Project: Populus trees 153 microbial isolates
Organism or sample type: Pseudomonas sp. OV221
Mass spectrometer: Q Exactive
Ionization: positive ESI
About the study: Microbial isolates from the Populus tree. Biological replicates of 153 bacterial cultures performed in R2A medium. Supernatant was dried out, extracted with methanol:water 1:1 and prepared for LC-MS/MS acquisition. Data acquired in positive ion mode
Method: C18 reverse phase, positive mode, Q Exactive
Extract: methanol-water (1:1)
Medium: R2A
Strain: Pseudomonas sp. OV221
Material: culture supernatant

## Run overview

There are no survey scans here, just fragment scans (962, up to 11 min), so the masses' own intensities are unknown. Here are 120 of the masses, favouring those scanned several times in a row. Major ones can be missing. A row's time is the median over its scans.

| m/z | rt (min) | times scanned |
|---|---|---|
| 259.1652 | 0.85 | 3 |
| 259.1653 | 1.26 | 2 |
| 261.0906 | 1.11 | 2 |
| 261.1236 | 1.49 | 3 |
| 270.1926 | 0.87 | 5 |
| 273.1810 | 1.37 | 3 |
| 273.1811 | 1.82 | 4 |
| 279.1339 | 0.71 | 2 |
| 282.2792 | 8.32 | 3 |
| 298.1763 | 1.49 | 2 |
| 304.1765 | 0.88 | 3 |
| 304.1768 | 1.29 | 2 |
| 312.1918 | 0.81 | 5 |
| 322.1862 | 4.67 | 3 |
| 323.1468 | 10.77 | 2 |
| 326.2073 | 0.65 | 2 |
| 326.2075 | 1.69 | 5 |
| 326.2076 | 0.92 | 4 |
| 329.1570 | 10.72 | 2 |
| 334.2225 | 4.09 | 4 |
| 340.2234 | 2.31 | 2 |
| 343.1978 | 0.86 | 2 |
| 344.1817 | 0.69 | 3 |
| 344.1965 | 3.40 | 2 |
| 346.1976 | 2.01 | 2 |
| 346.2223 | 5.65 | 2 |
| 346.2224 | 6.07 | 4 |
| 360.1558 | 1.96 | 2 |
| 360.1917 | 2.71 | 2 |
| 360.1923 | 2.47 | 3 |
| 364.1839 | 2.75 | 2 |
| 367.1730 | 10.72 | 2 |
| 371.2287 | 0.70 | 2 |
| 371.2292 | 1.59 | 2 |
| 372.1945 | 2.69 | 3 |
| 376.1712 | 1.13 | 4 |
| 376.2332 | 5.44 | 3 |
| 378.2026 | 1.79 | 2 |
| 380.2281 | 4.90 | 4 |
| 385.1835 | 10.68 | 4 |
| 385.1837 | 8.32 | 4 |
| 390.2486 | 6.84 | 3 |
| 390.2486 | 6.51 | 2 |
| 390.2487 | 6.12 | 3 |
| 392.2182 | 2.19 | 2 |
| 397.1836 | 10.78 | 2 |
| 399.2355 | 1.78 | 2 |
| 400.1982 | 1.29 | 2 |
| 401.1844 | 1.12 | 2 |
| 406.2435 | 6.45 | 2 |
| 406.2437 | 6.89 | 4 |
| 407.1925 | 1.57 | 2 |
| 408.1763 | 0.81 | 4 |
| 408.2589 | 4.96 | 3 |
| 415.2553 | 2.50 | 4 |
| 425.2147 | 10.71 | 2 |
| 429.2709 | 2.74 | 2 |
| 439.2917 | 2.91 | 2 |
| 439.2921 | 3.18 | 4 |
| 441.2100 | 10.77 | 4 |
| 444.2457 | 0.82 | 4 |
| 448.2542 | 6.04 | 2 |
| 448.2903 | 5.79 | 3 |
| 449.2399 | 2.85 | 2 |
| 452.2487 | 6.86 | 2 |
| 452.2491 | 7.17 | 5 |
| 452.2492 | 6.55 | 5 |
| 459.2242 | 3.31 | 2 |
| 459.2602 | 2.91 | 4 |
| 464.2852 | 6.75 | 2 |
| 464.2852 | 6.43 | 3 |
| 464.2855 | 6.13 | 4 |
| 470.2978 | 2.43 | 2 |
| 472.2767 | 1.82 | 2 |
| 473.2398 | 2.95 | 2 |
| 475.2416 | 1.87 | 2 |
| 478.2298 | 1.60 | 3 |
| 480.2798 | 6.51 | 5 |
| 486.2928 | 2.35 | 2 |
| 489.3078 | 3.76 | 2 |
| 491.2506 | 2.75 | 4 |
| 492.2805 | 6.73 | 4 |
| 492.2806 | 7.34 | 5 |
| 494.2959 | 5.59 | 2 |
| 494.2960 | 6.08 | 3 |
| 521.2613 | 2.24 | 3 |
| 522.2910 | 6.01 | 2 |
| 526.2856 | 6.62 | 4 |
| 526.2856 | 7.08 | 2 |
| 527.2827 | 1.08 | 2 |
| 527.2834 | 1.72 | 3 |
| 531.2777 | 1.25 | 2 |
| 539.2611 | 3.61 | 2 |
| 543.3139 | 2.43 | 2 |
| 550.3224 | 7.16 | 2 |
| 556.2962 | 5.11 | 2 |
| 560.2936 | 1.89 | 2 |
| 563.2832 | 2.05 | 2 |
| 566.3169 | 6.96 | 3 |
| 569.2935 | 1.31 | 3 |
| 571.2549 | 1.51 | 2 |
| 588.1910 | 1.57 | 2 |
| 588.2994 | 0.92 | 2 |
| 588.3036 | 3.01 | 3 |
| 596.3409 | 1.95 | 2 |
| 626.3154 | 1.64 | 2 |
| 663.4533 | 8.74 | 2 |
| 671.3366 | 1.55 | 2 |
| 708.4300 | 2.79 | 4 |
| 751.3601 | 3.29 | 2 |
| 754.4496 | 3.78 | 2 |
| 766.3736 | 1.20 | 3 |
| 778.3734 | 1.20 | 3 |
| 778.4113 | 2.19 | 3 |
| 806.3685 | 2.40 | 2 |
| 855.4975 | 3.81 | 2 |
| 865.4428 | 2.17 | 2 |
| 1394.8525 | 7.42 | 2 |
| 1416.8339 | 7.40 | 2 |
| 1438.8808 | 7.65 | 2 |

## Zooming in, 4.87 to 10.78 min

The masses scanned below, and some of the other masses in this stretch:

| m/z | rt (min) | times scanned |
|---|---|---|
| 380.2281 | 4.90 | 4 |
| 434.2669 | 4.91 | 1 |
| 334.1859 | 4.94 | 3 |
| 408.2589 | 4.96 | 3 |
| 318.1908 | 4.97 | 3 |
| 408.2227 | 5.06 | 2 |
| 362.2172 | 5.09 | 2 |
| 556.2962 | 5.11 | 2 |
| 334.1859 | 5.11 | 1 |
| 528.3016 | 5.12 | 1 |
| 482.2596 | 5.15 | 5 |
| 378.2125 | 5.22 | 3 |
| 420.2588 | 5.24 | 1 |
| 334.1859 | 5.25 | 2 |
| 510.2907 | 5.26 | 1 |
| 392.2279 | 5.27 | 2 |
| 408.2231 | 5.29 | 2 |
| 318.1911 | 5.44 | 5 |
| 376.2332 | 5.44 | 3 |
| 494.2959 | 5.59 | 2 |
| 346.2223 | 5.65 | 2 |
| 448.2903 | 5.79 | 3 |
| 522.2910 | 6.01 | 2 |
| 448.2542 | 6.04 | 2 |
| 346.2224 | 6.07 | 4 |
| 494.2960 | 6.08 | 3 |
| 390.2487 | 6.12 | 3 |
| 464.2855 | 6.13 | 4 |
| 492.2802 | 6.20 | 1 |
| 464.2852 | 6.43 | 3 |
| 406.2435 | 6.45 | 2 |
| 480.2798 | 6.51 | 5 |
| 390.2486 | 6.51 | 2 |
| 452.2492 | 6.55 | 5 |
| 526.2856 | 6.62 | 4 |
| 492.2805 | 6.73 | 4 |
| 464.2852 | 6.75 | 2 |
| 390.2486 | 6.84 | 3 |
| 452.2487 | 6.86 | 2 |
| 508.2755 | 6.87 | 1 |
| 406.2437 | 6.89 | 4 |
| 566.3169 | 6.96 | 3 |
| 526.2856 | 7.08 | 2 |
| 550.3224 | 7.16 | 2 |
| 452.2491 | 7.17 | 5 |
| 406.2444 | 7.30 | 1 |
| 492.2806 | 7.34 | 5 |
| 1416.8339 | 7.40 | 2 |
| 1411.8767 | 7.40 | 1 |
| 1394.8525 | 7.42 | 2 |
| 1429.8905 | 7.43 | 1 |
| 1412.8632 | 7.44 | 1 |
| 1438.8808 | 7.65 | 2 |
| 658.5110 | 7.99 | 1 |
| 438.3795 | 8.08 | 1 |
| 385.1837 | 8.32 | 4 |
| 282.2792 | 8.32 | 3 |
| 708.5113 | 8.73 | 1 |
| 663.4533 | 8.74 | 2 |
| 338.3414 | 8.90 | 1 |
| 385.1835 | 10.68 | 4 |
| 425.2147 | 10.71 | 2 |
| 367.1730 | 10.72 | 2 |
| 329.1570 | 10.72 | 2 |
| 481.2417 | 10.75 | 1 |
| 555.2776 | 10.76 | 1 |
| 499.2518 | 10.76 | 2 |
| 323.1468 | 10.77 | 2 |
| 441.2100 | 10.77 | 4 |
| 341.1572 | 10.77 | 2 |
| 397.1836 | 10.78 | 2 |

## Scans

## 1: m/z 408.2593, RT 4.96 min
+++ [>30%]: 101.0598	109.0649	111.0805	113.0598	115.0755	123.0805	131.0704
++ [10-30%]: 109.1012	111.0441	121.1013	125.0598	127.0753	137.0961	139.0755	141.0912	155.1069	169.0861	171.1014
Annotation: Likely formula C19H34O8 ([M+NH4]+, ion C19H38NO8+). (p = 0.77).
Peaks: 101.0598 C5H9O2+ | 109.0649 C7H9O+ | 109.1012 C8H13+ | 111.0441 C6H7O2+ | 111.0805 C7H11O+ | 113.0598 C6H9O2+ | 115.0755 C6H11O2+ | 121.1013 C9H13+ | 123.0805 C8H11O+ | 125.0598 C7H9O2+ | 127.0753 C7H11O2+ | 131.0704 C6H11O3+ | 137.0961 C9H13O+ | 139.0755 C8H11O2+ | 141.0912 C8H13O2+ | 155.1069 C9H15O2+ | 169.0861 C9H13O3+ | 171.1014 C9H15O3+

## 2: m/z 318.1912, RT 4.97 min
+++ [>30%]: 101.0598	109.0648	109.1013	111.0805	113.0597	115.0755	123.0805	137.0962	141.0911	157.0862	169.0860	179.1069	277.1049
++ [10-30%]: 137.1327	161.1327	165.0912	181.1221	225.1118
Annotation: Likely formula C15H24O6 ([M+NH4]+, ion C15H28NO6+). (p = 0.86).
Peaks: 101.0598 C5H9O2+ | 109.0648 C7H9O+ | 109.1013 C8H13+ | 111.0805 C7H11O+ | 113.0597 C6H9O2+ | 115.0755 C6H11O2+ | 123.0805 C8H11O+ | 137.0962 C9H13O+ | 137.1327 C10H17+ | 141.0911 C8H13O2+ | 157.0862 C8H13O3+ | 161.1327 C12H17+ | 165.0912 C10H13O2+ | 169.0860 C9H13O3+ | 181.1221 C11H17O2+ | 225.1118 C12H17O4+

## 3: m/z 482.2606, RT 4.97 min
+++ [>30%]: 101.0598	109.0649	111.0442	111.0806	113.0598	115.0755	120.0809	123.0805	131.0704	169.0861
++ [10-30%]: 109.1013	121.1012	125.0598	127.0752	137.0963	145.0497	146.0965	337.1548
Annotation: Tentative composition C21H40NO11+. This spectrum alone may not be enough to confirm it. (p = 0.68).
Peaks: 101.0598 C5H9O2+ | 109.0649 C7H9O+ | 109.1013 C8H13+ | 111.0442 C6H7O2+ | 111.0806 C7H11O+ | 113.0598 C6H9O2+ | 115.0755 C6H11O2+ | 121.1012 C9H13+ | 123.0805 C8H11O+ | 125.0598 C7H9O2+ | 127.0752 C7H11O2+ | 131.0704 C6H11O3+ | 137.0963 C9H13O+ | 145.0497 C6H9O4+ | 169.0861 C9H13O3+

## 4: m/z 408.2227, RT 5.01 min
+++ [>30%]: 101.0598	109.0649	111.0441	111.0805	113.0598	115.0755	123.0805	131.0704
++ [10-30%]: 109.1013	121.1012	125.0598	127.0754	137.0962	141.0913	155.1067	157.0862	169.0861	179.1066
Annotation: Likely formula C18H30O9 ([M+NH4]+, ion C18H34NO9+). (p = 0.76).
Peaks: 101.0598 C5H9O2+ | 109.0649 C7H9O+ | 109.1013 C8H13+ | 111.0441 C6H7O2+ | 111.0805 C7H11O+ | 113.0598 C6H9O2+ | 115.0755 C6H11O2+ | 121.1012 C9H13+ | 123.0805 C8H11O+ | 125.0598 C7H9O2+ | 127.0754 C7H11O2+ | 131.0704 C6H11O3+ | 137.0962 C9H13O+ | 141.0913 C8H13O2+ | 155.1067 C9H15O2+ | 157.0862 C8H13O3+ | 169.0861 C9H13O3+ | 179.1066 C11H15O2+

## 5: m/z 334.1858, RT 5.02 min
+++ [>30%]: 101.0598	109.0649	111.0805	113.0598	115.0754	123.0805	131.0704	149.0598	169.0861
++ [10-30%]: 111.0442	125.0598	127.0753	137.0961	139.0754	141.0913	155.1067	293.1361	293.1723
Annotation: Likely formula C15H24O7 ([M+NH4]+, ion C15H28NO7+). (p = 0.88).
Peaks: 101.0598 C5H9O2+ | 109.0649 C7H9O+ | 111.0442 C6H7O2+ | 111.0805 C7H11O+ | 113.0598 C6H9O2+ | 115.0754 C6H11O2+ | 123.0805 C8H11O+ | 125.0598 C7H9O2+ | 127.0753 C7H11O2+ | 131.0704 C6H11O3+ | 137.0961 C9H13O+ | 139.0754 C8H11O2+ | 141.0913 C8H13O2+ | 149.0598 C9H9O2+ | 155.1067 C9H15O2+ | 169.0861 C9H13O3+

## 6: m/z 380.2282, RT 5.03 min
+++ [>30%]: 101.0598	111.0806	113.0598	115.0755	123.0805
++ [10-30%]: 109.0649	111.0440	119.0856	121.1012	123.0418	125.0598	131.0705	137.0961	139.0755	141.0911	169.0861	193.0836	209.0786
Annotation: Likely formula C17H30O8 ([M+NH4]+, ion C17H34NO8+). (p = 0.85).
Peaks: 101.0598 C5H9O2+ | 109.0649 C7H9O+ | 111.0440 C6H7O2+ | 111.0806 C7H11O+ | 113.0598 C6H9O2+ | 115.0755 C6H11O2+ | 119.0856 C9H11+ | 121.1012 C9H13+ | 123.0805 C8H11O+ | 125.0598 C7H9O2+ | 131.0705 C6H11O3+ | 137.0961 C9H13O+ | 139.0755 C8H11O2+ | 141.0911 C8H13O2+ | 169.0861 C9H13O3+

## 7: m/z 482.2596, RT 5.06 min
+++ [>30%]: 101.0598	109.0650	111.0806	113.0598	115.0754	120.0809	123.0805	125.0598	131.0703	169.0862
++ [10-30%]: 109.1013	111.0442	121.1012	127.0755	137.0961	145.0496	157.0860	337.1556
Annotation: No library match. Ranked ion formulas (unconfirmed): C21H40NO11+, score 0.87. If right, neutral C21H36O11, [M+NH4]+. If C21H40NO11+: fragments: 169.0862 C9H13O3+, 157.0860 C8H13O3+, 145.0496 C6H9O4+, 137.0961 C9H13O+, 131.0703 C6H11O3+, 127.0755 C7H11O2+, 125.0598 C7H9O2+, 123.0805 C8H11O+, 121.1012 C9H13+, 115.0754 C6H11O2+, 113.0598 C6H9O2+, 111.0806 C7H11O+, 111.0442 C6H7O2+, 109.1013 C8H13+, 109.0650 C7H9O+, 101.0598 C5H9O2+.

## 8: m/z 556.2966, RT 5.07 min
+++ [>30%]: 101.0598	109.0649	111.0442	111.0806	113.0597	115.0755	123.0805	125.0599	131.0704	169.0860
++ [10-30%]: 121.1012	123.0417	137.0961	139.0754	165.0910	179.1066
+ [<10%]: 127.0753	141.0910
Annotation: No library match. Ranked ion formulas (unconfirmed): C24H46NO13+, score 0.89. If right, neutral C24H42O13, [M+NH4]+. If C24H46NO13+: fragments: 179.1066 C11H15O2+, 169.0860 C9H13O3+, 165.0910 C10H13O2+, 141.0910 C8H13O2+, 139.0754 C8H11O2+, 137.0961 C9H13O+, 131.0704 C6H11O3+, 127.0753 C7H11O2+, 125.0599 C7H9O2+, 123.0805 C8H11O+, 121.1012 C9H13+, 115.0755 C6H11O2+, 113.0597 C6H9O2+, 111.0806 C7H11O+, 111.0442 C6H7O2+, 109.0649 C7H9O+, 101.0598 C5H9O2+.

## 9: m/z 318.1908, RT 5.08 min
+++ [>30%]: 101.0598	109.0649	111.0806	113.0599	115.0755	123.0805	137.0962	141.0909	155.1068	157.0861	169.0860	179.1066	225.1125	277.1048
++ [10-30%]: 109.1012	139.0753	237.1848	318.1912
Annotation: Likely formula C15H24O6 ([M+NH4]+, ion C15H28NO6+). (p = 0.87).
Peaks: 101.0598 C5H9O2+ | 109.0649 C7H9O+ | 109.1012 C8H13+ | 111.0806 C7H11O+ | 113.0599 C6H9O2+ | 115.0755 C6H11O2+ | 123.0805 C8H11O+ | 137.0962 C9H13O+ | 139.0753 C8H11O2+ | 141.0909 C8H13O2+ | 155.1068 C9H15O2+ | 157.0861 C8H13O3+ | 169.0860 C9H13O3+ | 225.1125 C12H17O4+ | 318.1912 C15H28NO6+ precursor

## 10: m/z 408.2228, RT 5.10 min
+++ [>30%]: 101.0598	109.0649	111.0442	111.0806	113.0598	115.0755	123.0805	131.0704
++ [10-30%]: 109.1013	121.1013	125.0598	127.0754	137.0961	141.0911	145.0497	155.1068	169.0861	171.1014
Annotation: Likely formula C18H30O9 ([M+NH4]+, ion C18H34NO9+). (p = 0.76).
Peaks: 101.0598 C5H9O2+ | 109.0649 C7H9O+ | 109.1013 C8H13+ | 111.0442 C6H7O2+ | 111.0806 C7H11O+ | 113.0598 C6H9O2+ | 115.0755 C6H11O2+ | 121.1013 C9H13+ | 123.0805 C8H11O+ | 125.0598 C7H9O2+ | 127.0754 C7H11O2+ | 131.0704 C6H11O3+ | 137.0961 C9H13O+ | 141.0911 C8H13O2+ | 145.0497 C6H9O4+ | 155.1068 C9H15O2+ | 169.0861 C9H13O3+ | 171.1014 C9H15O3+

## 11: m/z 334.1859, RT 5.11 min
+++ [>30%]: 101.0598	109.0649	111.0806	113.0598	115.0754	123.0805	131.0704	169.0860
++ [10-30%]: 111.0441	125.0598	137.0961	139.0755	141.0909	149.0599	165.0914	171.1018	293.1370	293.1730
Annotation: Likely formula C15H24O7 ([M+NH4]+, ion C15H28NO7+). (p = 0.88).
Peaks: 101.0598 C5H9O2+ | 109.0649 C7H9O+ | 111.0441 C6H7O2+ | 111.0806 C7H11O+ | 113.0598 C6H9O2+ | 115.0754 C6H11O2+ | 123.0805 C8H11O+ | 125.0598 C7H9O2+ | 131.0704 C6H11O3+ | 137.0961 C9H13O+ | 139.0755 C8H11O2+ | 141.0909 C8H13O2+ | 149.0599 C9H9O2+ | 165.0914 C10H13O2+ | 169.0860 C9H13O3+ | 171.1018 C9H15O3+

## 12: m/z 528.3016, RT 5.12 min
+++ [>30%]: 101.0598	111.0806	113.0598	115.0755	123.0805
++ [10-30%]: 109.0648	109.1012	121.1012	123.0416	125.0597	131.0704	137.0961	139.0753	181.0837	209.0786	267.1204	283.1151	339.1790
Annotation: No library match. Formula: undetermined. By mass alone: 137.0961 C9H13O+, 131.0704 C6H11O3+, 125.0597 C7H9O2+, 123.0805 C8H11O+, 121.1012 C9H13+, 115.0755 C6H11O2+, 113.0598 C6H9O2+, 111.0806 C7H11O+, 109.1012 C8H13+, 109.0648 C7H9O+, 101.0598 C5H9O2+.

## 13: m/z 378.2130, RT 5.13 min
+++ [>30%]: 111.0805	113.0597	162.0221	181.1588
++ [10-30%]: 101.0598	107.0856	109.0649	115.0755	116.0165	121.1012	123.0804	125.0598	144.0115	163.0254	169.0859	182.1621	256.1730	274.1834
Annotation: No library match. Ranked ion formulas (unconfirmed): C18H36NO3S2+, score 0.80. If right, neutral C18H35NO3S2, [M+H]+. If C18H36NO3S2+: peaks explained: 274.1834 C14H28NO2S+, 256.1730 C14H26NOS+, 181.1588 C12H21O+, 169.0859 C9H13O3+, 162.0221 C5H8NO3S+, 144.0115 C5H6NO2S+, 125.0598 C7H9O2+, 123.0804 C8H11O+, 121.1012 C9H13+, 116.0165 C4H6NOS+, 115.0755 C6H11O2+, 113.0597 C6H9O2+, 111.0805 C7H11O+, 109.0649 C7H9O+, 107.0856 C8H11+, 101.0598 C5H9O2+.

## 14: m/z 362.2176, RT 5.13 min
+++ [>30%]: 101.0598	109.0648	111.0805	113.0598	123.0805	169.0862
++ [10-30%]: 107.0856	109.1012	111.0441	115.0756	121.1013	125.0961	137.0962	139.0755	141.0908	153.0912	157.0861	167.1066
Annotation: Likely formula C17H28O7 ([M+NH4]+, ion C17H32NO7+). (p = 0.76).
Peaks: 101.0598 C5H9O2+ | 107.0856 C8H11+ | 109.0648 C7H9O+ | 109.1012 C8H13+ | 111.0441 C6H7O2+ | 111.0805 C7H11O+ | 113.0598 C6H9O2+ | 115.0756 C6H11O2+ | 121.1013 C9H13+ | 123.0805 C8H11O+ | 125.0961 C8H13O+ | 137.0962 C9H13O+ | 139.0755 C8H11O2+ | 141.0908 C8H13O2+ | 153.0912 C9H13O2+ | 157.0861 C8H13O3+ | 167.1066 C10H15O2+ | 169.0862 C9H13O3+

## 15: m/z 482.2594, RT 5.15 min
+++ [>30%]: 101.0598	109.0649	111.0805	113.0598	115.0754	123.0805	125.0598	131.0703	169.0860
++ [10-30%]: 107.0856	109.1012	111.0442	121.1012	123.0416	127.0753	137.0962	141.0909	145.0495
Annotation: Tentative composition C21H40NO11+. This spectrum alone may not be enough to confirm it. (p = 0.59).
Peaks: 101.0598 C5H9O2+ | 107.0856 C8H11+ | 109.0649 C7H9O+ | 109.1012 C8H13+ | 111.0442 C6H7O2+ | 111.0805 C7H11O+ | 113.0598 C6H9O2+ | 115.0754 C6H11O2+ | 121.1012 C9H13+ | 123.0805 C8H11O+ | 125.0598 C7H9O2+ | 127.0753 C7H11O2+ | 131.0703 C6H11O3+ | 137.0962 C9H13O+ | 141.0909 C8H13O2+ | 145.0495 C6H9O4+ | 169.0860 C9H13O3+

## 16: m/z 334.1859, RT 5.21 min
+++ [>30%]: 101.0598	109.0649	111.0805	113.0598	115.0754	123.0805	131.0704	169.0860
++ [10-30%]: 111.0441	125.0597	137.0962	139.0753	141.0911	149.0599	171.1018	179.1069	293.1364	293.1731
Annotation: Likely formula C15H24O7 ([M+NH4]+, ion C15H28NO7+). (p = 0.88).
Peaks: 101.0598 C5H9O2+ | 109.0649 C7H9O+ | 111.0441 C6H7O2+ | 111.0805 C7H11O+ | 113.0598 C6H9O2+ | 115.0754 C6H11O2+ | 123.0805 C8H11O+ | 125.0597 C7H9O2+ | 131.0704 C6H11O3+ | 137.0962 C9H13O+ | 139.0753 C8H11O2+ | 141.0911 C8H13O2+ | 149.0599 C9H9O2+ | 169.0860 C9H13O3+ | 171.1018 C9H15O3+ | 179.1069 C11H15O2+

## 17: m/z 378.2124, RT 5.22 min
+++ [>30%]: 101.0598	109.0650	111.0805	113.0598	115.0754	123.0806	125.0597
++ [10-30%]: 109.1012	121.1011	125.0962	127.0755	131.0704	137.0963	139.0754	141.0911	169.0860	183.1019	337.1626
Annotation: Tentative composition C17H32NO8+. (p = 0.58).
Peaks: 101.0598 C5H9O2+ | 109.0650 C7H9O+ | 109.1012 C8H13+ | 111.0805 C7H11O+ | 113.0598 C6H9O2+ | 115.0754 C6H11O2+ | 121.1011 C9H13+ | 123.0806 C8H11O+ | 125.0597 C7H9O2+ | 125.0962 C8H13O+ | 127.0755 C7H11O2+ | 131.0704 C6H11O3+ | 137.0963 C9H13O+ | 139.0754 C8H11O2+ | 141.0911 C8H13O2+ | 169.0860 C9H13O3+ | 183.1019 C10H15O3+

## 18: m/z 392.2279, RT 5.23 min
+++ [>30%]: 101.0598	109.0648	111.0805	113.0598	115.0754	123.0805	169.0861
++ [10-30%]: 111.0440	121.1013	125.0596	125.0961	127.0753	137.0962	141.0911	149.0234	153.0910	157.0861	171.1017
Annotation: Likely formula C18H30O8 ([M+NH4]+, ion C18H34NO8+). (p = 0.90).
Peaks: 101.0598 C5H9O2+ | 109.0648 C7H9O+ | 111.0440 C6H7O2+ | 111.0805 C7H11O+ | 113.0598 C6H9O2+ | 115.0754 C6H11O2+ | 121.1013 C9H13+ | 123.0805 C8H11O+ | 125.0596 C7H9O2+ | 125.0961 C8H13O+ | 127.0753 C7H11O2+ | 137.0962 C9H13O+ | 141.0911 C8H13O2+ | 149.0234 C8H5O3+ | 153.0910 C9H13O2+ | 157.0861 C8H13O3+ | 169.0861 C9H13O3+ | 171.1017 C9H15O3+

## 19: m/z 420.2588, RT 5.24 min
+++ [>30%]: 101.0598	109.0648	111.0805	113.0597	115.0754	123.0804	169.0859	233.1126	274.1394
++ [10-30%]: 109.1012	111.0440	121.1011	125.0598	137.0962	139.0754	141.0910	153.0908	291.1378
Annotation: Likely formula C20H34O8 ([M+NH4]+, ion C20H38NO8+). (p = 0.86).
Peaks: 101.0598 C5H9O2+ | 109.0648 C7H9O+ | 109.1012 C8H13+ | 111.0440 C6H7O2+ | 111.0805 C7H11O+ | 113.0597 C6H9O2+ | 115.0754 C6H11O2+ | 121.1011 C9H13+ | 123.0804 C8H11O+ | 125.0598 C7H9O2+ | 137.0962 C9H13O+ | 139.0754 C8H11O2+ | 141.0910 C8H13O2+ | 153.0908 C9H13O2+ | 169.0859 C9H13O3+

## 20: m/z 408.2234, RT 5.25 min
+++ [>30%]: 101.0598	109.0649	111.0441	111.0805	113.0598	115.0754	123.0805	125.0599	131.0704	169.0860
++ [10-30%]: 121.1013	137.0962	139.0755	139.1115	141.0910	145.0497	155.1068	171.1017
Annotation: Likely formula C18H30O9 ([M+NH4]+, ion C18H34NO9+). (p = 0.76).
Peaks: 101.0598 C5H9O2+ | 109.0649 C7H9O+ | 111.0441 C6H7O2+ | 111.0805 C7H11O+ | 113.0598 C6H9O2+ | 115.0754 C6H11O2+ | 121.1013 C9H13+ | 123.0805 C8H11O+ | 125.0599 C7H9O2+ | 131.0704 C6H11O3+ | 137.0962 C9H13O+ | 139.0755 C8H11O2+ | 139.1115 C9H15O+ | 141.0910 C8H13O2+ | 145.0497 C6H9O4+ | 155.1068 C9H15O2+ | 169.0860 C9H13O3+ | 171.1017 C9H15O3+

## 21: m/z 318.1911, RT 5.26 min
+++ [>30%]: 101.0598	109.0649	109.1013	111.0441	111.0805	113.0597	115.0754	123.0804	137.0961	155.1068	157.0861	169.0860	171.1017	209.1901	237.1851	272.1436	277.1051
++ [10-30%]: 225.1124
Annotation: Likely formula C15H24O6 ([M+NH4]+, ion C15H28NO6+). (p = 0.85).
Peaks: 101.0598 C5H9O2+ | 109.0649 C7H9O+ | 109.1013 C8H13+ | 111.0441 C6H7O2+ | 111.0805 C7H11O+ | 113.0597 C6H9O2+ | 115.0754 C6H11O2+ | 123.0804 C8H11O+ | 137.0961 C9H13O+ | 155.1068 C9H15O2+ | 157.0861 C8H13O3+ | 169.0860 C9H13O3+ | 171.1017 C9H15O3+ | 209.1901 C14H25O+ | 225.1124 C12H17O4+

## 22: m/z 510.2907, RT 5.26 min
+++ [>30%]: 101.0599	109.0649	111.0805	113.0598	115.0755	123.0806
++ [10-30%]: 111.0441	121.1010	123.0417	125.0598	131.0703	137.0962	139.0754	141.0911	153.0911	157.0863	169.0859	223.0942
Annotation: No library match. Formula: undetermined. By mass alone: 157.0863 C8H13O3+, 141.0911 C8H13O2+, 137.0962 C9H13O+, 131.0703 C6H11O3+, 125.0598 C7H9O2+, 123.0806 C8H11O+, 121.1010 C9H13+, 115.0755 C6H11O2+, 113.0598 C6H9O2+, 111.0805 C7H11O+, 111.0441 C6H7O2+, 109.0649 C7H9O+, 101.0599 C5H9O2+.

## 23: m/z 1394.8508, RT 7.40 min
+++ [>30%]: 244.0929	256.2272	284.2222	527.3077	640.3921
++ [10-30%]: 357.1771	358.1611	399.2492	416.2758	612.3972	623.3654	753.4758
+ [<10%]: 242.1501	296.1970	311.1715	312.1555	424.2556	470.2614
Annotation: Tentatively Gacamide A, CCCCCCCC(O)CC(=O)NC(CC(C)C)C(=O)NC(CC(=O)O)C(=O)NC(CCC(N)=O)C(=O)NC(C(=O)NC(CC(C)C)C(=O)NC(CCC(N)=O)C(=O)NC1COC(=O)C(C(C)CC)NC(=O)C(CO)NC(=O)C(CC(C)C)NC(=O)C(CC(C)C)NC1=O)C(C)CC or a related isomer (C66H115N13O19, [M+H]+). (p = 0.51). Class: Peptidomimetics.
Peaks: 242.1501 C11H20N3O3+ | 244.0929 C9H14N3O5+ | 256.2272 C15H30NO2+ | 284.2222 C16H30NO3+ | 296.1970 C15H26N3O3+ | 312.1555 C14H22N3O5+ | 358.1611 C15H24N3O7+

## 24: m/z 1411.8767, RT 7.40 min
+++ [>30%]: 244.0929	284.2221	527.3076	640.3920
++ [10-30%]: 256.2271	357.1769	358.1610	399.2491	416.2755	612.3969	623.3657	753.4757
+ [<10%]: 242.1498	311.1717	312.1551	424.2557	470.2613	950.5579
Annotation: Appears at about the same time as scan 23, and the two masses fit one molecule, C66H115N13O19, as [M+H]+ there and [M+NH4]+ here. So this ion is probably C66H119N14O19+.

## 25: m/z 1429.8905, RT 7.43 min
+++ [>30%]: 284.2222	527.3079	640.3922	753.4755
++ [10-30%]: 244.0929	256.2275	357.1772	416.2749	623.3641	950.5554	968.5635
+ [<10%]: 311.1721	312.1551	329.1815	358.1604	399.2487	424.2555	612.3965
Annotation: Tentative composition C66H121N14O20+. This ion alone may not settle the call. Some main peaks are unassigned, so the spectrum may be mixed.

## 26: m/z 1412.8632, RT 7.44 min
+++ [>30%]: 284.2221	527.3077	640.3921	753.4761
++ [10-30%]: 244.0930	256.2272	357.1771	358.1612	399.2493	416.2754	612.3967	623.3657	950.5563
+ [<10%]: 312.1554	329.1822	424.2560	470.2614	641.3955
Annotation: Tentative composition C66H118N13O20+. This ion alone may not settle the call. Some main peaks are unassigned, so the spectrum may be mixed.

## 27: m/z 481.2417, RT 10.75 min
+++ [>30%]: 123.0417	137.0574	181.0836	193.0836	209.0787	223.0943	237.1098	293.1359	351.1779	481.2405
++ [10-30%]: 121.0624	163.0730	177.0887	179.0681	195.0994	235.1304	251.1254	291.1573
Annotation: Likely formula C23H38O9 ([M+Na]+, ion C23H38NaO9+). (p = 0.78).
Peaks: 121.0624 C6H10NaO+ | 123.0417 C5H8NaO2+ | 137.0574 C6H10NaO2+ | 163.0730 C8H12NaO2+ | 177.0887 C9H14NaO2+ | 179.0681 C8H12NaO3+ | 181.0836 C8H14NaO3+ | 193.0836 C9H14NaO3+ | 195.0994 C9H16NaO3+ | 209.0787 C9H14NaO4+ | 223.0943 C10H16NaO4+ | 235.1304 C12H20NaO3+ | 237.1098 C11H18NaO4+ | 251.1254 C12H20NaO4+ | 291.1573 C15H24NaO4+ | 293.1359 C14H22NaO5+ | 351.1779 C17H28NaO6+ | 481.2405 C23H38NaO9+ precursor

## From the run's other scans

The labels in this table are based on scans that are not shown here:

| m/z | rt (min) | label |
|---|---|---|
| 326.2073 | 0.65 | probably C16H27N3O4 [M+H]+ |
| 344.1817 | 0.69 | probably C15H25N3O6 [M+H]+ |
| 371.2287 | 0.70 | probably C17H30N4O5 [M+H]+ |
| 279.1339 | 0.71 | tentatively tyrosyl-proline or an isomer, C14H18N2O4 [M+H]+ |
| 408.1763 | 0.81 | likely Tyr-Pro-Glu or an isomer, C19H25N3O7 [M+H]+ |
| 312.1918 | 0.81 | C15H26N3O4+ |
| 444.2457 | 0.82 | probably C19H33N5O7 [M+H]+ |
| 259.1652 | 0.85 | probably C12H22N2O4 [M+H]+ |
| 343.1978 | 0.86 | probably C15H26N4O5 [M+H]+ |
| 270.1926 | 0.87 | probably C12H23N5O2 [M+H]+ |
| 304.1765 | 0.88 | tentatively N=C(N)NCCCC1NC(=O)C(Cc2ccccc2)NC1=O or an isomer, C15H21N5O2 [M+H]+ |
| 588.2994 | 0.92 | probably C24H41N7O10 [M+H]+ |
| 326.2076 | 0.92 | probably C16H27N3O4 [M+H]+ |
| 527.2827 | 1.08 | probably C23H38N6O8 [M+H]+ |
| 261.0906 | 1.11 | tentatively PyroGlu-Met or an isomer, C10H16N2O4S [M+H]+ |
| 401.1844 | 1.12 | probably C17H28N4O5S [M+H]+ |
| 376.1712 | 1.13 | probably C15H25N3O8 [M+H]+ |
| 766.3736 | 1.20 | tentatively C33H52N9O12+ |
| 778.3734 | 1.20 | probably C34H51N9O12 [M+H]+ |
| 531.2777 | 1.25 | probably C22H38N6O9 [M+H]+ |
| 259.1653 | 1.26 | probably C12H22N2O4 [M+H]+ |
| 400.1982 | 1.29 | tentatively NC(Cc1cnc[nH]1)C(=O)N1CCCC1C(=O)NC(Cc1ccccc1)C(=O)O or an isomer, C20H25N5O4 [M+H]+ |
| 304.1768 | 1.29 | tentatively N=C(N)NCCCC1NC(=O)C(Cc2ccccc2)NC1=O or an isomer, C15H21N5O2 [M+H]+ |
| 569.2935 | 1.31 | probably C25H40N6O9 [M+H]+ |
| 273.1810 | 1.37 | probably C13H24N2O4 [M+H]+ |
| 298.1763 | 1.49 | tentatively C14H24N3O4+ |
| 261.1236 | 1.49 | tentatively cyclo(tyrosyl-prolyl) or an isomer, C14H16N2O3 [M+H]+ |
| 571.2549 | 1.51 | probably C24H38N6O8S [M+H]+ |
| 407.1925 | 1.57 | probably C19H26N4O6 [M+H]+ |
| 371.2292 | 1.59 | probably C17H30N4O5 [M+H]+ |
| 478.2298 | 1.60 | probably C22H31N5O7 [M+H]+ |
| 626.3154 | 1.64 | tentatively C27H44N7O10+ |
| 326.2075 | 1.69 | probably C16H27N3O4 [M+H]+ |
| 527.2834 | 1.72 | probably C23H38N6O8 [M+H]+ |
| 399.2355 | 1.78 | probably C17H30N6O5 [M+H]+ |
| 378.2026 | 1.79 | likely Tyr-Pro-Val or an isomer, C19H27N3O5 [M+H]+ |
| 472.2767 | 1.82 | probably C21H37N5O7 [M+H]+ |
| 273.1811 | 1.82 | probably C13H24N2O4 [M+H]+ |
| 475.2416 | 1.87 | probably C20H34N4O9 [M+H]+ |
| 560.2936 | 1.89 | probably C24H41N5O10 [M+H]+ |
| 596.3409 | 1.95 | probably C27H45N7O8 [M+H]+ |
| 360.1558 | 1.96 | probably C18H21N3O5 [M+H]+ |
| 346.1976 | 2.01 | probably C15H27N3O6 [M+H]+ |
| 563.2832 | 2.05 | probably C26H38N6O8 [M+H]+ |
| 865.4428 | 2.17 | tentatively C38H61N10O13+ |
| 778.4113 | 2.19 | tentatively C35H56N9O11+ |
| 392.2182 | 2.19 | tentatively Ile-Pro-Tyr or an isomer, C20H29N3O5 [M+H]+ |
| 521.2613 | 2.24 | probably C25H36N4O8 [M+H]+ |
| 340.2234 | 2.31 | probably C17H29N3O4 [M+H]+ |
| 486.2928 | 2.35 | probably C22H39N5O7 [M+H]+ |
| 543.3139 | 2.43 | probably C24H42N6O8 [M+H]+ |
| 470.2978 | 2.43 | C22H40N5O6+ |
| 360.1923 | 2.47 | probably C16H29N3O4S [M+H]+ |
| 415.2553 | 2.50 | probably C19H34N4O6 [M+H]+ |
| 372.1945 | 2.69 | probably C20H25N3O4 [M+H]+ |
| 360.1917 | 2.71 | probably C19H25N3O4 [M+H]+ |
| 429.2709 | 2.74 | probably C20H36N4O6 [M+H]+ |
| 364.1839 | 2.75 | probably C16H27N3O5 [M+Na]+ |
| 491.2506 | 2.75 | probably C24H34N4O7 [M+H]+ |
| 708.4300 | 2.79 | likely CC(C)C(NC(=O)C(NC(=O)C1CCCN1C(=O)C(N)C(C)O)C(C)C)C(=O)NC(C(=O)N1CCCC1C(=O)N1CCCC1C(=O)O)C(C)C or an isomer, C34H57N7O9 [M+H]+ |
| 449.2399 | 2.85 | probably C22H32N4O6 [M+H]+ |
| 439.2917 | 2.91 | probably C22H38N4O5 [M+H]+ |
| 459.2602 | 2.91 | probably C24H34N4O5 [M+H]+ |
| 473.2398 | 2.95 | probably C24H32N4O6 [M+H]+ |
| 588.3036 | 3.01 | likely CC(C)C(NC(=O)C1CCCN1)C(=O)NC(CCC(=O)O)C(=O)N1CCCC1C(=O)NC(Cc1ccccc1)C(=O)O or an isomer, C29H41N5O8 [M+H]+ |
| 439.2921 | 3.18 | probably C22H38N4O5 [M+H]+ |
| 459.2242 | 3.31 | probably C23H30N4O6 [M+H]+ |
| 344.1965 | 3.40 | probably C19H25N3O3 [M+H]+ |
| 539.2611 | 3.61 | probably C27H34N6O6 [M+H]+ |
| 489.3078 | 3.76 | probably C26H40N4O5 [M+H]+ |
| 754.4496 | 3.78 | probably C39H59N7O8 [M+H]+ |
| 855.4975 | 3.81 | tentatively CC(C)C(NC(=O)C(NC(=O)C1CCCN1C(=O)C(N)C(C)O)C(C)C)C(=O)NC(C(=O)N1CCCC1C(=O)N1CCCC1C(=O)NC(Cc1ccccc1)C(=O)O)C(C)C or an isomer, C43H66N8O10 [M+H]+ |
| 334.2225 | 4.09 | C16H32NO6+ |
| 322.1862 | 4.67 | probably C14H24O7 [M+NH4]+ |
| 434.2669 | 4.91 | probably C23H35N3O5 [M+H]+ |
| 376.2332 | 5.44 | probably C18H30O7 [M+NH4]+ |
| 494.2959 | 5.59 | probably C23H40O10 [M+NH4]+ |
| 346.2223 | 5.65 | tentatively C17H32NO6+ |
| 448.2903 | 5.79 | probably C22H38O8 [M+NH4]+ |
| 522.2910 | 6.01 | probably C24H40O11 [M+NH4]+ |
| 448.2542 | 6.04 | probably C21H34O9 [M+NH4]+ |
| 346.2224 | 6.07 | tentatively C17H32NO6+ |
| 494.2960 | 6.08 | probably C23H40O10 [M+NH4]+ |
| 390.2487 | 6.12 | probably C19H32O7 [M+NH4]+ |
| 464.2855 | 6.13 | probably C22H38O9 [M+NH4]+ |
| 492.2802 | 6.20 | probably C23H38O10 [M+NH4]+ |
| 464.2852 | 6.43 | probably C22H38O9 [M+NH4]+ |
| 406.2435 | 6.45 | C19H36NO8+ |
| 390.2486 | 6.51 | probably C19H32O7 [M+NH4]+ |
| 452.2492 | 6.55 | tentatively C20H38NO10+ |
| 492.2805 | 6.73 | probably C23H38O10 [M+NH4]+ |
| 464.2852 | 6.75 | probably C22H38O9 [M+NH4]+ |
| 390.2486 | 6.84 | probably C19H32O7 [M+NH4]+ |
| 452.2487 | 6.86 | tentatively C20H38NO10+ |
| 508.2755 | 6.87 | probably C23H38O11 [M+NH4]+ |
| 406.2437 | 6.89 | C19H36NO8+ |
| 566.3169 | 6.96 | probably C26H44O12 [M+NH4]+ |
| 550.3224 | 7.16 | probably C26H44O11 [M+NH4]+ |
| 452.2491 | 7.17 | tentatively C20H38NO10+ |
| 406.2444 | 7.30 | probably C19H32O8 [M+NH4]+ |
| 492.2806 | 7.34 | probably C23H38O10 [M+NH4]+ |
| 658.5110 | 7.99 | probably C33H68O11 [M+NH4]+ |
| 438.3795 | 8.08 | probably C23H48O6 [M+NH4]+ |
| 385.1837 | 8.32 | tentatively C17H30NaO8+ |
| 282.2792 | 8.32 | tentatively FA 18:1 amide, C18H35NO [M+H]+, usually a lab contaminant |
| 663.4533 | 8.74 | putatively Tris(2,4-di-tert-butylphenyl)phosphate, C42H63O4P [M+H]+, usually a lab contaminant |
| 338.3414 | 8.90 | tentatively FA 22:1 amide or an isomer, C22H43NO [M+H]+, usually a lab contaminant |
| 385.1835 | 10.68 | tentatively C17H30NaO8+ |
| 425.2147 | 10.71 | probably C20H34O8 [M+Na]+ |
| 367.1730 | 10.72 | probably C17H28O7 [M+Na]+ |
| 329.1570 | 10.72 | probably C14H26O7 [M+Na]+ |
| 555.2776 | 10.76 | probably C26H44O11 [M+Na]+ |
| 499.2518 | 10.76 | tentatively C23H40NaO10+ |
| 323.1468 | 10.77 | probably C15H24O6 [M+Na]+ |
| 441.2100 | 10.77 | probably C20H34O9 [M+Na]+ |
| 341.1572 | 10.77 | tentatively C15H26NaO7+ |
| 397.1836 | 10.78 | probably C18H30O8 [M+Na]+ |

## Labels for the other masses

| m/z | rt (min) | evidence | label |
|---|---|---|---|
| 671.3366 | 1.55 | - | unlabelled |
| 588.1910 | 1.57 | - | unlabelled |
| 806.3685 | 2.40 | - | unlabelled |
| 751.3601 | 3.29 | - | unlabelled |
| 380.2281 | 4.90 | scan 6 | probably C17H30O8 [M+NH4]+ |
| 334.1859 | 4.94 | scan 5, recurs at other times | probably C15H24O7 [M+NH4]+ (perhaps background, or a peak's tail) |
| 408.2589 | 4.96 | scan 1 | probably C19H34O8 [M+NH4]+ |
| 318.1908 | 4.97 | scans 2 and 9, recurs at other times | probably C15H24O6 [M+NH4]+ (perhaps background, or a peak's tail) |
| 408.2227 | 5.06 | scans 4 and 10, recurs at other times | probably C18H30O9 [M+NH4]+ (perhaps background, or a peak's tail) |
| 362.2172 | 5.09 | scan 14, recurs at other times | probably C17H28O7 [M+NH4]+ (perhaps background, or a peak's tail) |
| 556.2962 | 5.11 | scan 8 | unlabelled |
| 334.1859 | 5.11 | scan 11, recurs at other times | probably C15H24O7 [M+NH4]+ (perhaps background, or a peak's tail) |
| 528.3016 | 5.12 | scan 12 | unlabelled |
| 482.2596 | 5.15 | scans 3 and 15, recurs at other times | tentatively C21H40NO11+ (perhaps background, or a peak's tail) |
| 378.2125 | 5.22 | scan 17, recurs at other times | tentatively C17H32NO8+ (perhaps background, or a peak's tail) |
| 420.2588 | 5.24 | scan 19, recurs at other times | probably C20H34O8 [M+NH4]+ (perhaps background, or a peak's tail) |
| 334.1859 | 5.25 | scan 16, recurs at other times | probably C15H24O7 [M+NH4]+ (perhaps background, or a peak's tail) |
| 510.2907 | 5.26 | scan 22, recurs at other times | unlabelled (perhaps background, or a peak's tail) |
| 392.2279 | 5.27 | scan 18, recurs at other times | probably C18H30O8 [M+NH4]+ (perhaps background, or a peak's tail) |
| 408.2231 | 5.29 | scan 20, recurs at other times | probably C18H30O9 [M+NH4]+ (perhaps background, or a peak's tail) |
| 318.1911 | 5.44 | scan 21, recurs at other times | probably C15H24O6 [M+NH4]+ (perhaps background, or a peak's tail) |
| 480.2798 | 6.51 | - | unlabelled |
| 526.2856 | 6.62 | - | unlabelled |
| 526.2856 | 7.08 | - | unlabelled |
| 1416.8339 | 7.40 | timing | probably [M+Na]+ of the molecule that gives 1394.8525 (tentatively Gacamide A or an isomer) |
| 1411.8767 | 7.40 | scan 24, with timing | probably [M+NH4]+ of the molecule that gives 1394.8525 (tentatively Gacamide A or an isomer) |
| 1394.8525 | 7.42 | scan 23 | tentatively Gacamide A or an isomer, C66H115N13O19 [M+H]+ |
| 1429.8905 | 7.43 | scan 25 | tentatively C66H121N14O20+ (the spectrum may be mixed) |
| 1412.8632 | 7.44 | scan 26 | tentatively C66H118N13O20+ (the spectrum may be mixed) |
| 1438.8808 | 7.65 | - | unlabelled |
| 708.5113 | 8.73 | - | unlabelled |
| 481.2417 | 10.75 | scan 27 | probably C23H38O9 [M+Na]+ |

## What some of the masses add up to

- At 7.42 min, 3 masses probably come from one molecule, tentatively Gacamide A or an isomer (C66H115N13O19): 1394.8525 [M+H]+, 1416.8339 [M+Na]+ and 1411.8767 [M+NH4]+.